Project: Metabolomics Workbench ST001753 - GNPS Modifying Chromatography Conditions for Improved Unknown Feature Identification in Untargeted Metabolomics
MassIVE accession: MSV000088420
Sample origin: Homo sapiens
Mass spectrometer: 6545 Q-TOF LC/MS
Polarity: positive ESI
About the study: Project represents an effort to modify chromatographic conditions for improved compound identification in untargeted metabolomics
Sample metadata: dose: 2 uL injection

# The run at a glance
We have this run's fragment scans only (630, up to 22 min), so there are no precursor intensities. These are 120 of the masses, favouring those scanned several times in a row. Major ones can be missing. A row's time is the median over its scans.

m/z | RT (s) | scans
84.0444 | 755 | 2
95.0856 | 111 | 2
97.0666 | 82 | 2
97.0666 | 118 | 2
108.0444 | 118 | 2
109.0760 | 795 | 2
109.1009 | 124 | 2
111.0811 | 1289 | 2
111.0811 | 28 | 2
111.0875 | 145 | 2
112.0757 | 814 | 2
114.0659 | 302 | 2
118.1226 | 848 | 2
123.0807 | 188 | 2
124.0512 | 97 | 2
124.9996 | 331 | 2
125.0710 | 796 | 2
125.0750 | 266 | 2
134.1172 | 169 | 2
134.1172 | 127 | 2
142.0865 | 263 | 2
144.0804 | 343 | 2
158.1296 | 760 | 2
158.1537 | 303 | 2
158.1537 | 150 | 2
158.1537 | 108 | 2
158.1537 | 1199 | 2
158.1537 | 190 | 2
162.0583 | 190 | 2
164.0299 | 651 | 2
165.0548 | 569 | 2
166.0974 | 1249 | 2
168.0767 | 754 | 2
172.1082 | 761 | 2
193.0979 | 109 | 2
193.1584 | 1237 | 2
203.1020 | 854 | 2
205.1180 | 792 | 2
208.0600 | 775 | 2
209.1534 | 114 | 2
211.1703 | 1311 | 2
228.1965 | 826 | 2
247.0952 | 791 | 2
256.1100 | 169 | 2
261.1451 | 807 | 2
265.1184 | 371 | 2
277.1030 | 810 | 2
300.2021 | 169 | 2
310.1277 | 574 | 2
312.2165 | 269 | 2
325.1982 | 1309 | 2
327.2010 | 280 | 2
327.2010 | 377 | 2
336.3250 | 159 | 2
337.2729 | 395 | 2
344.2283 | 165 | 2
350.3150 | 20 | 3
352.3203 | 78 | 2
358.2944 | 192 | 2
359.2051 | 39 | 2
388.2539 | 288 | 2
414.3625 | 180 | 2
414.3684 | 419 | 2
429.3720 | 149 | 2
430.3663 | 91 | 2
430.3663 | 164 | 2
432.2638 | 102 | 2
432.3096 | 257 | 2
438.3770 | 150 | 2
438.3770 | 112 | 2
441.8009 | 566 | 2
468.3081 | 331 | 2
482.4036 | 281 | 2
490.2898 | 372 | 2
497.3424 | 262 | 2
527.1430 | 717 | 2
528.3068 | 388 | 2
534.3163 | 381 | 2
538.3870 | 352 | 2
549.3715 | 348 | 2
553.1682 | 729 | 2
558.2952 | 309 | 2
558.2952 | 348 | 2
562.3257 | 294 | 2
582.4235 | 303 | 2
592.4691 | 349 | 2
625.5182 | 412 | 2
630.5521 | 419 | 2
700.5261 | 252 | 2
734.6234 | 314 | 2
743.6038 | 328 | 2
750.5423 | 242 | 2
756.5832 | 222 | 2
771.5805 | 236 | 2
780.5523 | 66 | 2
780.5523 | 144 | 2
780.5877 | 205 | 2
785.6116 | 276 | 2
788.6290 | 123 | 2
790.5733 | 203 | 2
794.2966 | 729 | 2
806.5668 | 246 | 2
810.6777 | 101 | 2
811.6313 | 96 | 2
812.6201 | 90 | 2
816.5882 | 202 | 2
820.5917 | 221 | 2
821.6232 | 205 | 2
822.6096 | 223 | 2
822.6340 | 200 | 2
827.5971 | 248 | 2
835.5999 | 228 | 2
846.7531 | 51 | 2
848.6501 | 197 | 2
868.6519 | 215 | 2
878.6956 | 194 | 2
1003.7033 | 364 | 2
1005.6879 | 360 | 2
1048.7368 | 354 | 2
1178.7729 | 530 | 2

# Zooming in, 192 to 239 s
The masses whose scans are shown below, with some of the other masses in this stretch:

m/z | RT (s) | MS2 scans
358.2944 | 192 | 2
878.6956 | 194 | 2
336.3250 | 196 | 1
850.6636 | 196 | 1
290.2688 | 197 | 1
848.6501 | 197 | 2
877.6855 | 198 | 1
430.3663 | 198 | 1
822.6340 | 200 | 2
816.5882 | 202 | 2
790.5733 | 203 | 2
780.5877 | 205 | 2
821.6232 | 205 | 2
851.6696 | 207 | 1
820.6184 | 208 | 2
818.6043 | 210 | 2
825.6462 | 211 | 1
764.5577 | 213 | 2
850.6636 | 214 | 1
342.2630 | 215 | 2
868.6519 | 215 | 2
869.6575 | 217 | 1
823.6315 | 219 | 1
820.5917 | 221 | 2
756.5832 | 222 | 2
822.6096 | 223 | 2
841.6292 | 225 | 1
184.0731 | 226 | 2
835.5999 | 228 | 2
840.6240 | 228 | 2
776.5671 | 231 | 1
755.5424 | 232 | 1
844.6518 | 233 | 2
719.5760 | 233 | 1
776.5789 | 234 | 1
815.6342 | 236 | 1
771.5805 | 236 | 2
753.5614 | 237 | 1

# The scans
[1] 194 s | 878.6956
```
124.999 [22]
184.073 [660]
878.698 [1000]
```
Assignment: Lipid: PC O-44:5 (C52H96NO7P, [M+H]+). Only the total of carbons and double bonds is known.
Assigned peaks:
  184.073 C5H15NO4P+
  878.698 C52H97NO7P+ (precursor)

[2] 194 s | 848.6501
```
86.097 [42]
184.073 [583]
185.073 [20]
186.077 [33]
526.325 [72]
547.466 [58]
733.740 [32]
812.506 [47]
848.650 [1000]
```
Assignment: [M+H]+ of PC O-42:6, C50H90NO7P (rule-based lipid annotation).
Assigned peaks:
  86.097 C5H12N+
  184.073 C5H15NO4P+
  526.325 C28H49NO6P+
  848.650 C50H91NO7P+ (precursor)

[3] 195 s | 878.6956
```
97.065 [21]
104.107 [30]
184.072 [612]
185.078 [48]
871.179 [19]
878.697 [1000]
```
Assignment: ether phosphatidylcholine; PC O-44:5; C52H96NO7P; [M+H]+. Sum composition; the individual chains are not resolved.
Assigned peaks:
  104.107 C5H14NO+
  184.072 C5H15NO4P+
  878.697 C52H97NO7P+ (precursor)

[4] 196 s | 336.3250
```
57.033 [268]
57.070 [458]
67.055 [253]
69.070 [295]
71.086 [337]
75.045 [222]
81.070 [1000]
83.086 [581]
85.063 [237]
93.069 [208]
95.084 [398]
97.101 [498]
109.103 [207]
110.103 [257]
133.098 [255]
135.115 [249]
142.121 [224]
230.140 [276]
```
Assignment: Tentative composition C22H42NO+. The call may need more than this one scan. Estimated probability 0.69.
Assigned peaks:
  57.033 C3H5O+
  57.070 C4H9+
  67.055 C5H7+
  69.070 C5H9+
  71.086 C5H11+
  81.070 C6H9+
  83.086 C6H11+
  93.069 C7H9+
  95.084 C7H11+
  97.101 C7H13+

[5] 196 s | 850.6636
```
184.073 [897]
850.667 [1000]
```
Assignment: Likely formula C50H92NO7P ([M+H]+, ion C50H93NO7P+). Estimated probability 0.74.
Assigned peaks:
  184.073 C5H15NO4P+
  850.667 C50H93NO7P+ (precursor)

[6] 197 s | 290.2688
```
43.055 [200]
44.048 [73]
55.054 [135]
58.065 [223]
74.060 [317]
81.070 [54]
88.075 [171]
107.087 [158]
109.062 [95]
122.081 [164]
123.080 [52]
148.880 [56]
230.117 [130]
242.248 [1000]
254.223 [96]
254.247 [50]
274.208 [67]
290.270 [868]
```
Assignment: Tentative composition C16H36NO3+. Estimated probability 0.86.
Assigned peaks:
  43.055 C3H7+
  55.054 C4H7+
  58.065 C3H8N+
  74.060 C3H8NO+
  81.070 C6H9+
  88.075 C4H10NO+
  122.081 C4H12NO3+ (loss of C12H24)
  123.080 C8H11O+
  242.248 C15H32NO+ (loss of CH4O2)
  254.247 C16H32NO+ (loss of 2 H2O)
  290.270 C16H36NO3+ (precursor)

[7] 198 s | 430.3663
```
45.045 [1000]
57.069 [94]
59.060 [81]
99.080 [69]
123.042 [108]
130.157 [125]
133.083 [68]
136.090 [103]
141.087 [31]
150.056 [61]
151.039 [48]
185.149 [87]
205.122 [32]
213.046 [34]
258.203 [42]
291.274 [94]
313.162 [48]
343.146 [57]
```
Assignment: By mass alone: 59.060 C2H7N2+, 57.069 C4H9+. No formula scored well. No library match.

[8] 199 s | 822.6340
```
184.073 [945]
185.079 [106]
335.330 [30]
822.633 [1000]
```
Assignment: Lipid: PC O-40:5 (C48H88NO7P, [M+H]+).
Assigned peaks:
  184.073 C5H15NO4P+
  822.633 C48H89NO7P+ (precursor)

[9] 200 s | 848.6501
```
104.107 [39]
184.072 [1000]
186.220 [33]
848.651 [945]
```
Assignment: Lipid: PC O-42:6 (C50H90NO7P, [M+H]+).
Assigned peaks:
  184.072 C5H15NO4P+
  848.651 C50H91NO7P+ (precursor)

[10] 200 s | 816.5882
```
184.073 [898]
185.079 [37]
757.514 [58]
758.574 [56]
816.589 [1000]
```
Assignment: Tentative composition C46H84NNaO7P+. Estimated probability 0.85. Class: Glycerophospholipids. This ion alone may not settle the call.
Assigned peaks:
  757.514 C43H75NaO7P+ (loss of C3H9N)
  816.589 C46H84NNaO7P+ (precursor)

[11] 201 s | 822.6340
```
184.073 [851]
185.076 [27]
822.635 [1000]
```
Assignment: ether phosphatidylcholine; PC O-40:5; C48H88NO7P; [M+H]+.
Assigned peaks:
  184.073 C5H15NO4P+
  822.635 C48H89NO7P+ (precursor)

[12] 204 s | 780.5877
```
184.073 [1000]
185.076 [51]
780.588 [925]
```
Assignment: Composition C45H83NO7P+; not identified further. Estimated probability 0.99. Class: Glycerophospholipids.
Assigned peaks:
  184.073 C5H15NO4P+
  780.588 C45H83NO7P+ (precursor)

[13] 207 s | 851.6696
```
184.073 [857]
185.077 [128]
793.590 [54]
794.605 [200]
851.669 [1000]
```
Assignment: A weak lead: PC O-42:5, C50H92NO7P, [M+H]+. The selected precursor is its M+1 isotope peak. Estimated probability 0.58.

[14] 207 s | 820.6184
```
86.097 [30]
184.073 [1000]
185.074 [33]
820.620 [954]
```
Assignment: Lipid: PC O-40:6 (C48H86NO7P, [M+H]+). Only the total of carbons and double bonds is known.
Assigned peaks:
  184.073 C5H15NO4P+
  820.620 C48H87NO7P+ (precursor)

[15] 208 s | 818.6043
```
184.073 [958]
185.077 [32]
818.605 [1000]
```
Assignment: Likely the lipid PC O-40:7 (C48H84NO7P, [M+H]+). Estimated probability 0.81.
Assigned peaks:
  184.073 C5H15NO4P+
  818.605 C48H85NO7P+ (precursor)

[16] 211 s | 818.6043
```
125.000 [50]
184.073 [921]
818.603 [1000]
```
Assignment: [M+H]+ of PC O-40:7, C48H84NO7P (rule-based lipid annotation). Only the total of carbons and double bonds is known.
Assigned peaks:
  125.000 C2H6O4P+
  184.073 C5H15NO4P+
  818.603 C48H85NO7P+ (precursor)

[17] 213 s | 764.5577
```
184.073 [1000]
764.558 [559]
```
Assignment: ether phosphatidylcholine; PC O-36:6; C44H78NO7P; [M+H]+.
Assigned peaks:
  184.073 C5H15NO4P+
  764.558 C44H79NO7P+ (precursor)

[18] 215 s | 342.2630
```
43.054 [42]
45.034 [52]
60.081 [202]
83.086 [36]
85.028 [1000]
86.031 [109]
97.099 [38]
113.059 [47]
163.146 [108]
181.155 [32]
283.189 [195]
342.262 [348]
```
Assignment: Fragments are those of a acylcarnitine. Mass fits CAR 12:1, C19H35NO4, as [M+H]+.
Assigned peaks:
  43.054 C3H7+
  45.034 C2H5O+
  60.081 C3H10N+
  85.028 C4H5O2+
  113.059 C6H9O2+
  283.189 C16H27O4+ (loss of C3H9N)
  342.262 C19H36NO4+ (precursor)

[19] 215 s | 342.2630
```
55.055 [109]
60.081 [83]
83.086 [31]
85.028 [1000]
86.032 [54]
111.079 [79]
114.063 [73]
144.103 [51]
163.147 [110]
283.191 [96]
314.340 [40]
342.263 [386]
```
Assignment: CAR 12:1, C19H35NO4, [M+H]+; acylcarnitine by its class-specific fragments.
Assigned peaks:
  60.081 C3H10N+
  85.028 C4H5O2+
  111.079 C7H11O+
  163.147 C12H19+ (loss of C7H17NO4)
  283.191 C16H27O4+ (loss of C3H9N)
  342.263 C19H36NO4+ (precursor)

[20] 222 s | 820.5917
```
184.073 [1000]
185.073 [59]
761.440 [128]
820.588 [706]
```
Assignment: Likely formula C47H82NO8P ([M+H]+, ion C47H83NO8P+). Estimated probability 0.93.
Assigned peaks:
  184.073 C5H15NO4P+
  820.588 C47H83NO8P+ (precursor)

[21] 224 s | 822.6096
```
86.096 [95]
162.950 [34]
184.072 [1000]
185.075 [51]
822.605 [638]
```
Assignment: Tentative composition C47H85NO8P+.
Assigned peaks:
  86.096 C5H12N+
  184.072 C5H15NO4P+
  822.605 C47H85NO8P+ (precursor)

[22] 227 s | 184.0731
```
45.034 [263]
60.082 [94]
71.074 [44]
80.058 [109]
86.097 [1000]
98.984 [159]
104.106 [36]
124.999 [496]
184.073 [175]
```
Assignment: Composition C5H15NO4P+; not identified further. Estimated probability 1.00.
Assigned peaks:
  45.034 C2H5O+ (loss of C3H10NO3P)
  60.082 C3H10N+ (loss of C2H5O4P)
  86.097 C5H12N+ (loss of H3PO4)
  98.984 H4O4P+ (loss of C5H11N)
  124.999 C2H6O4P+ (loss of C3H9N)
  184.073 C5H15NO4P+ (precursor)

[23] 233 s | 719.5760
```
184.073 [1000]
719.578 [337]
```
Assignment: A weak lead: PC O-32:1, C40H80NO7P, [M+H]+. The selected precursor is its M+1 isotope peak. Estimated probability 0.66.

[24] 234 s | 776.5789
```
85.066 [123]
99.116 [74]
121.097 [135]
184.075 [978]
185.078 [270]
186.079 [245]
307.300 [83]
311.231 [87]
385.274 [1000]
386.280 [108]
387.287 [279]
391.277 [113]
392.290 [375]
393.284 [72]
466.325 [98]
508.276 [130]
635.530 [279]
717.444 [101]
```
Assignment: Likely formula C42H82NO9P ([M+H]+, ion C42H83NO9P+). Estimated probability 0.80. Class: Glycerophospholipids.
Assigned peaks:
  85.066 C5H9O+
  99.116 C7H15+
  184.075 C12H10NO+
  307.300 C21H39O+
  387.287 C25H39O3+
  392.290 C20H43NO4P+
  466.325 C23H49NO6P+

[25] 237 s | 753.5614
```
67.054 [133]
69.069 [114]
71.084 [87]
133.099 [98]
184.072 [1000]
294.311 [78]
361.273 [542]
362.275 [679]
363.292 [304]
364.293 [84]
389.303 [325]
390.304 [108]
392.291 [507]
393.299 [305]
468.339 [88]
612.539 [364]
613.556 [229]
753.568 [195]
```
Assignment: Losses from the precursor: C2H8NO4P to 612.539. By mass alone: 69.069 C5H9+, 67.054 C5H7+. No formula scored well. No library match.

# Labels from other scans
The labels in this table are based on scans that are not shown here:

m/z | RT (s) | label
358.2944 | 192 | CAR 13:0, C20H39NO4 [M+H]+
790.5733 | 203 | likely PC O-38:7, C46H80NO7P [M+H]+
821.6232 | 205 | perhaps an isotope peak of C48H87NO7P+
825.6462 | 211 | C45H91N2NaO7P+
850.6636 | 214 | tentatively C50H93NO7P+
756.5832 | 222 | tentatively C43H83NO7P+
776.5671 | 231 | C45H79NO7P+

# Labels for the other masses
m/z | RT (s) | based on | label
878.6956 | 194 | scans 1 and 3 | PC O-44:5, C52H96NO7P [M+H]+
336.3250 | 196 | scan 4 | tentatively C22H42NO+
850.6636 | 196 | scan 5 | probably C50H92NO7P [M+H]+
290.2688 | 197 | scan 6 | tentatively C16H36NO3+
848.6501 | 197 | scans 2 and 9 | PC O-42:6, C50H90NO7P [M+H]+
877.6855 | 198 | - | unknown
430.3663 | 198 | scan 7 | unknown
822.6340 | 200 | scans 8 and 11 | PC O-40:5, C48H88NO7P [M+H]+
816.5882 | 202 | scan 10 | tentatively C46H84NNaO7P+
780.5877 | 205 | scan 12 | C45H83NO7P+
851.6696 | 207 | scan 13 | perhaps an isotope peak of C50H93NO7P+
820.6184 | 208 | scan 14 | PC O-40:6, C48H86NO7P [M+H]+
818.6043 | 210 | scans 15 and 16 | likely PC O-40:7, C48H84NO7P [M+H]+
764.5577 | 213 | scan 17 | PC O-36:6, C44H78NO7P [M+H]+
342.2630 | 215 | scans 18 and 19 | CAR 12:1, C19H35NO4 [M+H]+
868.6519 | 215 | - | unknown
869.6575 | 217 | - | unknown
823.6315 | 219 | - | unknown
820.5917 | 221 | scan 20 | probably C47H82NO8P [M+H]+
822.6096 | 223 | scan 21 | tentatively C47H85NO8P+
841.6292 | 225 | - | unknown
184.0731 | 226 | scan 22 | C5H15NO4P+
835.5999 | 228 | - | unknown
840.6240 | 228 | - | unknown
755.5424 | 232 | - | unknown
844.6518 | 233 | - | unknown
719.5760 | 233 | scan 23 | perhaps an isotope peak of C40H81NO7P+
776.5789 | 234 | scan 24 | probably C42H82NO9P [M+H]+
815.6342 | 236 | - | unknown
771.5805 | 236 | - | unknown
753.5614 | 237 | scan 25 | unknown